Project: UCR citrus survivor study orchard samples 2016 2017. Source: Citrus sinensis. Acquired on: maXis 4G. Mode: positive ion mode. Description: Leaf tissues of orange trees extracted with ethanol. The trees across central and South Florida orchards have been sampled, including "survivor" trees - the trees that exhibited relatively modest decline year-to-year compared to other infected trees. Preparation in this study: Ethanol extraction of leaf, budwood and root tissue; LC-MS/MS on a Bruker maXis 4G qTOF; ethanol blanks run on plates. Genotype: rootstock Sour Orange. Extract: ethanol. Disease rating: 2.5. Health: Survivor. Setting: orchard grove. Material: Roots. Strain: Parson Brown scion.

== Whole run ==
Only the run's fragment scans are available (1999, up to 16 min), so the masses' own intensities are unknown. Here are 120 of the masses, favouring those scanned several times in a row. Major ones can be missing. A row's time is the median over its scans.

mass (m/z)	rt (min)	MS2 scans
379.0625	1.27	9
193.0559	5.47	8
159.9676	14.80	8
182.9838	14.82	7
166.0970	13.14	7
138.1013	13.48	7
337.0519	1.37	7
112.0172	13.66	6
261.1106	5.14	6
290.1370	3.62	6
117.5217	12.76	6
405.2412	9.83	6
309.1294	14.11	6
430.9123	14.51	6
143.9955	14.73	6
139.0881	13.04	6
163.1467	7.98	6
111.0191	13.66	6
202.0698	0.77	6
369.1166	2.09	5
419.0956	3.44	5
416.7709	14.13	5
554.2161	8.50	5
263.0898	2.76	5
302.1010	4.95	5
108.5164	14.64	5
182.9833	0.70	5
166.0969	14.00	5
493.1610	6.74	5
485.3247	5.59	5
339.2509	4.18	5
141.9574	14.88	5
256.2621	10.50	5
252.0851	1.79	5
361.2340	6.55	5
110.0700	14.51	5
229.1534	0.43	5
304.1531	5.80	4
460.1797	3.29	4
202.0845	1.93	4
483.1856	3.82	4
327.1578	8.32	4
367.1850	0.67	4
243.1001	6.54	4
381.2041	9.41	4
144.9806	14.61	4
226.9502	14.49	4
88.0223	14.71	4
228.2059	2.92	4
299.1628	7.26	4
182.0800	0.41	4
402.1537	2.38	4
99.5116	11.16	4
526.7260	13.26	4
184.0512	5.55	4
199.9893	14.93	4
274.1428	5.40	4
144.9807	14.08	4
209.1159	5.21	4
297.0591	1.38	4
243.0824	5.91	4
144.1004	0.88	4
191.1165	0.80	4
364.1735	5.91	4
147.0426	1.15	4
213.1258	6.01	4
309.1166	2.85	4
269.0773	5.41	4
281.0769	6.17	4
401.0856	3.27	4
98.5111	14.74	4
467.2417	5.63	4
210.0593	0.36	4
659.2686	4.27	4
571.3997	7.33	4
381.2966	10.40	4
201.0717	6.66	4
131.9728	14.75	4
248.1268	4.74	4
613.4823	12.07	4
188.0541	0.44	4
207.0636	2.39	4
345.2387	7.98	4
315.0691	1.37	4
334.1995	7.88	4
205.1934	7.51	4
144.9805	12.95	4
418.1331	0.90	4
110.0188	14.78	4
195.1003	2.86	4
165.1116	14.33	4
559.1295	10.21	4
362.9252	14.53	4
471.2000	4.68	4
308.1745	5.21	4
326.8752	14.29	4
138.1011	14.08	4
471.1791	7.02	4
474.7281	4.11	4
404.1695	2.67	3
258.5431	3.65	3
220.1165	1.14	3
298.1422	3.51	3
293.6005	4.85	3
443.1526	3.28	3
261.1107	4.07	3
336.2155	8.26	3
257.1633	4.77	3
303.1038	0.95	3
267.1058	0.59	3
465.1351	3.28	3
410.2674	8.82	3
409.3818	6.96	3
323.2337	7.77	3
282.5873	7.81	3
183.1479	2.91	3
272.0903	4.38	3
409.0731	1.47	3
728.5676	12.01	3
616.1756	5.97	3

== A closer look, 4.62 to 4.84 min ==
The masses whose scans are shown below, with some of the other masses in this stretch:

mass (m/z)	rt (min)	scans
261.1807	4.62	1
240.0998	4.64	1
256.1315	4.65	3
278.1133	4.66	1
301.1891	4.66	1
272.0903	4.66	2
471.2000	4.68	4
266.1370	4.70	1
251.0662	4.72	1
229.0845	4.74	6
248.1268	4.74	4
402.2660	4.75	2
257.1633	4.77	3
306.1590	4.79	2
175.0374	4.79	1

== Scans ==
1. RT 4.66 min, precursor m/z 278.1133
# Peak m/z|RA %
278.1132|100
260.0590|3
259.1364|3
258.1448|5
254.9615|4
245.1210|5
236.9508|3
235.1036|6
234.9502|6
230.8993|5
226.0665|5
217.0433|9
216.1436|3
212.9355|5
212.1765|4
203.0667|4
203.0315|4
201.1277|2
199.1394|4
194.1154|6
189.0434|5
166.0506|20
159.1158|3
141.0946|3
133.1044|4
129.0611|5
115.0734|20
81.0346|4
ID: Composition C16H17NNaO2+; not identified further. Another ion of the same compound would help confirm this.

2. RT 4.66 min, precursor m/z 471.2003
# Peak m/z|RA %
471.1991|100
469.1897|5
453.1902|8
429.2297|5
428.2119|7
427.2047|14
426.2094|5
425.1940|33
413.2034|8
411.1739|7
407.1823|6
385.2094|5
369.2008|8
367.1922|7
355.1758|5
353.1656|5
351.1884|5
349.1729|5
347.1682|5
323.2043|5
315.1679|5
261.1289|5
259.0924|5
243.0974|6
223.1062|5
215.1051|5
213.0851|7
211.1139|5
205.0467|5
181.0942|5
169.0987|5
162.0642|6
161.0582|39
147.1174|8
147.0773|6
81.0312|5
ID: Composition C26H31O8+; not identified further. (p = 0.98).
Peak formulas, by exact mass:
161.0582 = C10H9O2+
169.0987 = C13H13+
205.0467 = C11H9O4+
211.1139 = C8H19O6+
215.1051 = C14H15O2+
243.0974 = C15H15O3+
259.0924 = C15H15O4+
261.1289 = C12H21O6+
369.2008 = C23H29O4+ loss of C3H2O4
407.1823 = C25H27O5+ loss of CH2O2 + H2O
411.1739 = C24H27O6+ loss of C2H4O2
425.1940 = C25H29O6+ loss of CH2O2
427.2047 = C25H31O6+ loss of CO2
453.1902 = C26H29O7+ loss of H2O
471.1991 = C26H31O8+ precursor

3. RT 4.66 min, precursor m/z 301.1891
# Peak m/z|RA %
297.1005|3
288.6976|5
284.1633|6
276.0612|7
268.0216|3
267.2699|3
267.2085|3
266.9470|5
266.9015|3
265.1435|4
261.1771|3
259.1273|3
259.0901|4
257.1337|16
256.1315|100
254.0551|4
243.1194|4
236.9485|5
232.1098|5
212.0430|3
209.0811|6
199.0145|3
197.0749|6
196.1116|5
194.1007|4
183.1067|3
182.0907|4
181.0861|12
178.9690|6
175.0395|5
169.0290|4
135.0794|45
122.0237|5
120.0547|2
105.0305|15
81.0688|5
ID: Ion C18H25N2O2+, likely [M+H]+ of C18H24N2O2; structure open. This scan alone may not settle the call. (p = 0.78).
Peak formulas, by exact mass:
81.0688 = C6H9+
122.0237 = C6H4NO2+ loss of C12H21N
135.0794 = C9H11O+ loss of C9H14N2O
196.1116 = C14H14N+ loss of C4H11NO2
256.1315 = C16H18NO2+ loss of C2H7N
284.1633 = C18H22NO2+ loss of NH3

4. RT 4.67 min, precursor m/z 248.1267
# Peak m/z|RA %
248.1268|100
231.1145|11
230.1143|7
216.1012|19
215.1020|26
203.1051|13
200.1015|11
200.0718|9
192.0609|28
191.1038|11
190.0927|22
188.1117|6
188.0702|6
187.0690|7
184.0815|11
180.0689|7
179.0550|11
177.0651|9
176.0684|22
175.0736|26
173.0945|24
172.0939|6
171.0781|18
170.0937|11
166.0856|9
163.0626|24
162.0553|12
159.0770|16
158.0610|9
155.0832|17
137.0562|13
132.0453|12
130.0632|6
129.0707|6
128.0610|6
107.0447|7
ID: Ion formula probably C14H18NO3+. This scan alone may not settle the call.

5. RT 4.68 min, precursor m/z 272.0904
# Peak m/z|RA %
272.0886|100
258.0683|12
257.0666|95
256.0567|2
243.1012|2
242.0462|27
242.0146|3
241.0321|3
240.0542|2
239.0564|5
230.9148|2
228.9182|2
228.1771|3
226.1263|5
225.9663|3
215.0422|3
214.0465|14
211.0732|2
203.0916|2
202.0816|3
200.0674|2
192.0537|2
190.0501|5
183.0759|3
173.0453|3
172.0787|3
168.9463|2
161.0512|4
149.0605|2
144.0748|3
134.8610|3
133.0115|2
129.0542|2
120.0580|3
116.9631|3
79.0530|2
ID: Ion C15H14NO4+, likely [M+H]+ of C15H13NO4; structure open. This scan alone may not settle the call. (p = 0.78).
Peak formulas, by exact mass:
214.0465 = C12H8NO3+ loss of C3H6O
272.0886 = C15H14NO4+ precursor

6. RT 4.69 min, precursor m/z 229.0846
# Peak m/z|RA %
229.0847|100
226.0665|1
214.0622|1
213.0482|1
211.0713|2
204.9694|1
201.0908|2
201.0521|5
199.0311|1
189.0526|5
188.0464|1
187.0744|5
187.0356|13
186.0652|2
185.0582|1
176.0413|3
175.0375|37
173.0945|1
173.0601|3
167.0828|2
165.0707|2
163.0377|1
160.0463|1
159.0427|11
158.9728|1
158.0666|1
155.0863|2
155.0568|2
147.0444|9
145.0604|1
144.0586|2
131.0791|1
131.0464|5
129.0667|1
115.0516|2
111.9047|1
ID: Ion C14H13O3+, likely [M+H]+ of C14H12O3; structure open. (p = 0.80). Likely class: Coumarins and derivatives. This scan alone may not settle the call.
Chance of each structure for C14H12O3 [M+H]+:
0.08 Seselin, CC1(C)C=Cc2c(ccc3ccc(=O)oc23)O1
0.07 angenomalin, C=C(C)C1Cc2c(ccc3ccc(=O)oc23)O1
0.85 other
Peak formulas, by exact mass:
159.0427 = C10H7O2+ loss of C4H6O
167.0828 = C13H11+ loss of CH2O3
175.0375 = C10H7O3+ loss of C4H6
187.0744 = C12H11O2+ loss of C2H2O
189.0526 = C11H9O3+ loss of C3H4
201.0521 = C12H9O3+ loss of C2H4
201.0908 = C13H13O2+ loss of CO
229.0847 = C14H13O3+ precursor

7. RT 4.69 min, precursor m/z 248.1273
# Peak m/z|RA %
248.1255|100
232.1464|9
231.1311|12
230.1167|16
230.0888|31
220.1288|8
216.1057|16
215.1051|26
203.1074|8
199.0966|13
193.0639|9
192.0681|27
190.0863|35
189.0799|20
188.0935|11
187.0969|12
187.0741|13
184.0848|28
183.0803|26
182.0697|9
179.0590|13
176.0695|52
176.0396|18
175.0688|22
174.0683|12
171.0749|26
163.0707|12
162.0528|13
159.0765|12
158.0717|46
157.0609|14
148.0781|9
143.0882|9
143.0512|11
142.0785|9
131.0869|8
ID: Ion formula probably C14H18NO3+.

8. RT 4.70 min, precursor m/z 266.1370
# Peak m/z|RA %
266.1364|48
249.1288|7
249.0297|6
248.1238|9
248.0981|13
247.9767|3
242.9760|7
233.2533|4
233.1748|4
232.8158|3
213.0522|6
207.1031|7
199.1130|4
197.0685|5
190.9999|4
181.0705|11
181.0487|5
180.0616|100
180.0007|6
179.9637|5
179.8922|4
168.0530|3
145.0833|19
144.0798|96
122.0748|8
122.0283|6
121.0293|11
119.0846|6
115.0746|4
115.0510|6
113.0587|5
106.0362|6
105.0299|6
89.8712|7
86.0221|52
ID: Ion formula probably C14H20NO4+. This scan alone may not settle the call. (p = 0.82).
Peak formulas, by exact mass:
86.0221 = C3H4NO2+ loss of C11H16O2
113.0587 = C6H9O2+ loss of C8H11NO2
115.0746 = C6H11O2+ loss of C8H9NO2
119.0846 = C9H11+ loss of C5H9NO4
144.0798 = C10H10N+ loss of C4H10O4
181.0487 = C9H9O4+ loss of C5H11N
248.1238 = C14H18NO3+ loss of H2O
266.1364 = C14H20NO4+ precursor

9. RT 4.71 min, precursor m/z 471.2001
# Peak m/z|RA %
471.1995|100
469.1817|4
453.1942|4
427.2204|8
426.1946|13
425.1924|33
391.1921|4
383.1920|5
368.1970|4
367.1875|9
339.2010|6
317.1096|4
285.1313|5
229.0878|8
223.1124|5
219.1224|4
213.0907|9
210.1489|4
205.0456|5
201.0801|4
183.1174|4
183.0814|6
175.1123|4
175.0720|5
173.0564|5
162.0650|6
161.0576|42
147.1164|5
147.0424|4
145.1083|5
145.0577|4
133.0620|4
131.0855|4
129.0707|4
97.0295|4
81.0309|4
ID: [M+H]+ of C26H30O8; probably Limonin, CC1(C)OC2CC(=O)OCC23C1CC(=O)C1(C)C3CCC2(C)C(c3ccoc3)OC(=O)C3OC321 or a near isomer. (p = 0.90).
Chance of each structure for C26H30O8 [M+H]+:
0.34 Limonin, CC1(C)OC2CC(=O)OCC23C1CC(=O)C1(C)C3CCC2(C)C(c3ccoc3)OC(=O)C3OC321
0.11 CC1(O)CC2CC(=O)OCC23C1CC(=O)C1(C)C3CCC2(C)C(c3ccoc3)OC(=O)C3OC321
0.07 CC1(C)OC2CC(=O)OCC23C1CC(=O)C1(C)C3CCC2(C)C(c3ccco3)OC(=O)C3OC321
0.03 CC1(C)OC2CCC(=O)OC23C1CC(=O)C1(C)C3CCC2(C)C(c3ccoc3)OC(=O)C3OC321
0.45 other
Peak formulas, by exact mass:
131.0855 = C10H11+
147.0424 = C9H7O2+
147.1164 = C11H15+
161.0576 = C10H9O2+
213.0907 = C14H13O2+
219.1224 = C10H19O5+
229.0878 = C7H17O8+
285.1313 = C14H21O6+ loss of C12H10O2
367.1875 = C23H27O4+ loss of C3H4O4
425.1924 = C25H29O6+ loss of CH2O2
471.1995 = C26H31O8+ precursor

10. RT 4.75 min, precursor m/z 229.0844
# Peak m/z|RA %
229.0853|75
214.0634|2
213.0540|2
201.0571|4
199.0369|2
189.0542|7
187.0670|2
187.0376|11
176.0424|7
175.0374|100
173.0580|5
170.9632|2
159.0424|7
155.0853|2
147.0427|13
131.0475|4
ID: Ion C14H13O3+, likely [M+H]+ of C14H12O3; structure open. (p = 0.84). Likely class: Coumarins and derivatives.
Chance of each structure for C14H12O3 [M+H]+:
0.09 Seselin, CC1(C)C=Cc2c(ccc3ccc(=O)oc23)O1
0.07 angenomalin, C=C(C)C1Cc2c(ccc3ccc(=O)oc23)O1
0.84 other
Peak formulas, by exact mass:
147.0427 = C9H7O2+ loss of C5H6O
159.0424 = C10H7O2+ loss of C4H6O
173.0580 = C11H9O2+ loss of C3H4O
175.0374 = C10H7O3+ loss of C4H6
187.0376 = C11H7O3+ loss of C3H6
189.0542 = C11H9O3+ loss of C3H4
229.0853 = C14H13O3+ precursor

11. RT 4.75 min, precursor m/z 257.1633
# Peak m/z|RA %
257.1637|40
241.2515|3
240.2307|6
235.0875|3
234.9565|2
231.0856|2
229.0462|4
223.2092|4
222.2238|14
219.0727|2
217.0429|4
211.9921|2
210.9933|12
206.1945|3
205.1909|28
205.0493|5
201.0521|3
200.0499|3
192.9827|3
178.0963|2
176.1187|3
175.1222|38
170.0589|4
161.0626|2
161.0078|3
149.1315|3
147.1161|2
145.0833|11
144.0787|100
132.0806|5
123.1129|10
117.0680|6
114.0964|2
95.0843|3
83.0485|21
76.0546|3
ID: Tentative formulas, best first: C16H21N2O+, score 0.35. Small ions: 132.0806 C9H10N+.

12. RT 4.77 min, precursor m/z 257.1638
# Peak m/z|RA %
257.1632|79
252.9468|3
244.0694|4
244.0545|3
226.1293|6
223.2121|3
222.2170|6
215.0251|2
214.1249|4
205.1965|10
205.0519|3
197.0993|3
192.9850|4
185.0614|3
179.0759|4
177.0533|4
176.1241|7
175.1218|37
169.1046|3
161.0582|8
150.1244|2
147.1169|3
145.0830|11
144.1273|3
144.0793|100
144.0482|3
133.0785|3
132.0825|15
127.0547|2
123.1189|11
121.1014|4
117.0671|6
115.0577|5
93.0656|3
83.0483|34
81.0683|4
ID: Tentative formulas, best first: C16H21N2O+, score 0.34. Small ions: 144.0793 C10H10N+.

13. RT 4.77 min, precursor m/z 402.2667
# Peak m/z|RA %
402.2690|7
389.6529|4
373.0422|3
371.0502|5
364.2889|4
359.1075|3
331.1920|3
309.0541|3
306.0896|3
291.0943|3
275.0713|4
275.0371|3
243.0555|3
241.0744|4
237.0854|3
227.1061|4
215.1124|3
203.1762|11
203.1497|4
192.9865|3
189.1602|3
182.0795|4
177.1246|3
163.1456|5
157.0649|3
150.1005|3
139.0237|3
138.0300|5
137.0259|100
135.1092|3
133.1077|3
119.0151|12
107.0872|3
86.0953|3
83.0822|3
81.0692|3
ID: Tentative formulas, best first: C21H40NO4S+, score 0.54. If right, neutral C21H39NO4S, [M+H]+. If C21H40NO4S+: fragments: 203.1762 C15H23+, 182.0795 C9H12NO3+, 163.1456 C12H19+, 137.0259 C4H9O3S+, 119.0151 C4H7O2S+.

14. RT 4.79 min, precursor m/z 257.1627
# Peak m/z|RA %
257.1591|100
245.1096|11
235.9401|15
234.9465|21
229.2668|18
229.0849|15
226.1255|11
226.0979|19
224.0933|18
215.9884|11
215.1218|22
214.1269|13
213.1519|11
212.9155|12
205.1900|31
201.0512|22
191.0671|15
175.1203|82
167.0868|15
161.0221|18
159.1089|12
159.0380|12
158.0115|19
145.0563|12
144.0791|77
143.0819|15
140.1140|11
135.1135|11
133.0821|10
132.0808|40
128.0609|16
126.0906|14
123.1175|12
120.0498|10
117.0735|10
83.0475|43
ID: Tentative formulas, best first: C16H21N2O+, score 0.17.

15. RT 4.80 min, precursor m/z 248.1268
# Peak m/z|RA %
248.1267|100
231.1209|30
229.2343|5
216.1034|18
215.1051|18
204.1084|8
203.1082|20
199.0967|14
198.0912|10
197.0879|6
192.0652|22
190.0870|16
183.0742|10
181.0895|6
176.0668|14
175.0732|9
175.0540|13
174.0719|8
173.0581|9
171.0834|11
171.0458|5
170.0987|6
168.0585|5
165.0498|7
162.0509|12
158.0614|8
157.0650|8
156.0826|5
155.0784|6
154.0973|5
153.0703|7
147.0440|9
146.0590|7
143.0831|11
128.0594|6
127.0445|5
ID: Composition C14H18NO3+; not identified further. This scan alone may not settle the call.

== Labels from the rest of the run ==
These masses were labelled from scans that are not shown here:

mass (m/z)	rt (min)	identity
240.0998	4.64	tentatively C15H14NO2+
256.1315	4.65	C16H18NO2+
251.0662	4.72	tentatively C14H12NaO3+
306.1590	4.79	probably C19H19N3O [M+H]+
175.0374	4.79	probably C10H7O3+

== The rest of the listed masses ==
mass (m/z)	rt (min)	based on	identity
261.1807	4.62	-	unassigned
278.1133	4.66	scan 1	probably C16H17NNaO2+
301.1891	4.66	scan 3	probably C18H24N2O2 [M+H]+
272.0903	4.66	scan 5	probably C15H13NO4 [M+H]+
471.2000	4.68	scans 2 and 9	likely Limonin or an isomer, C26H30O8 [M+H]+
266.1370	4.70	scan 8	tentatively C14H20NO4+
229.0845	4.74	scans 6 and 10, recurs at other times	probably C14H12O3 [M+H]+ (perhaps background, or a peak's tail)
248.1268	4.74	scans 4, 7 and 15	tentatively C14H18NO3+
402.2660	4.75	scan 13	unassigned
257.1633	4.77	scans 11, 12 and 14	unassigned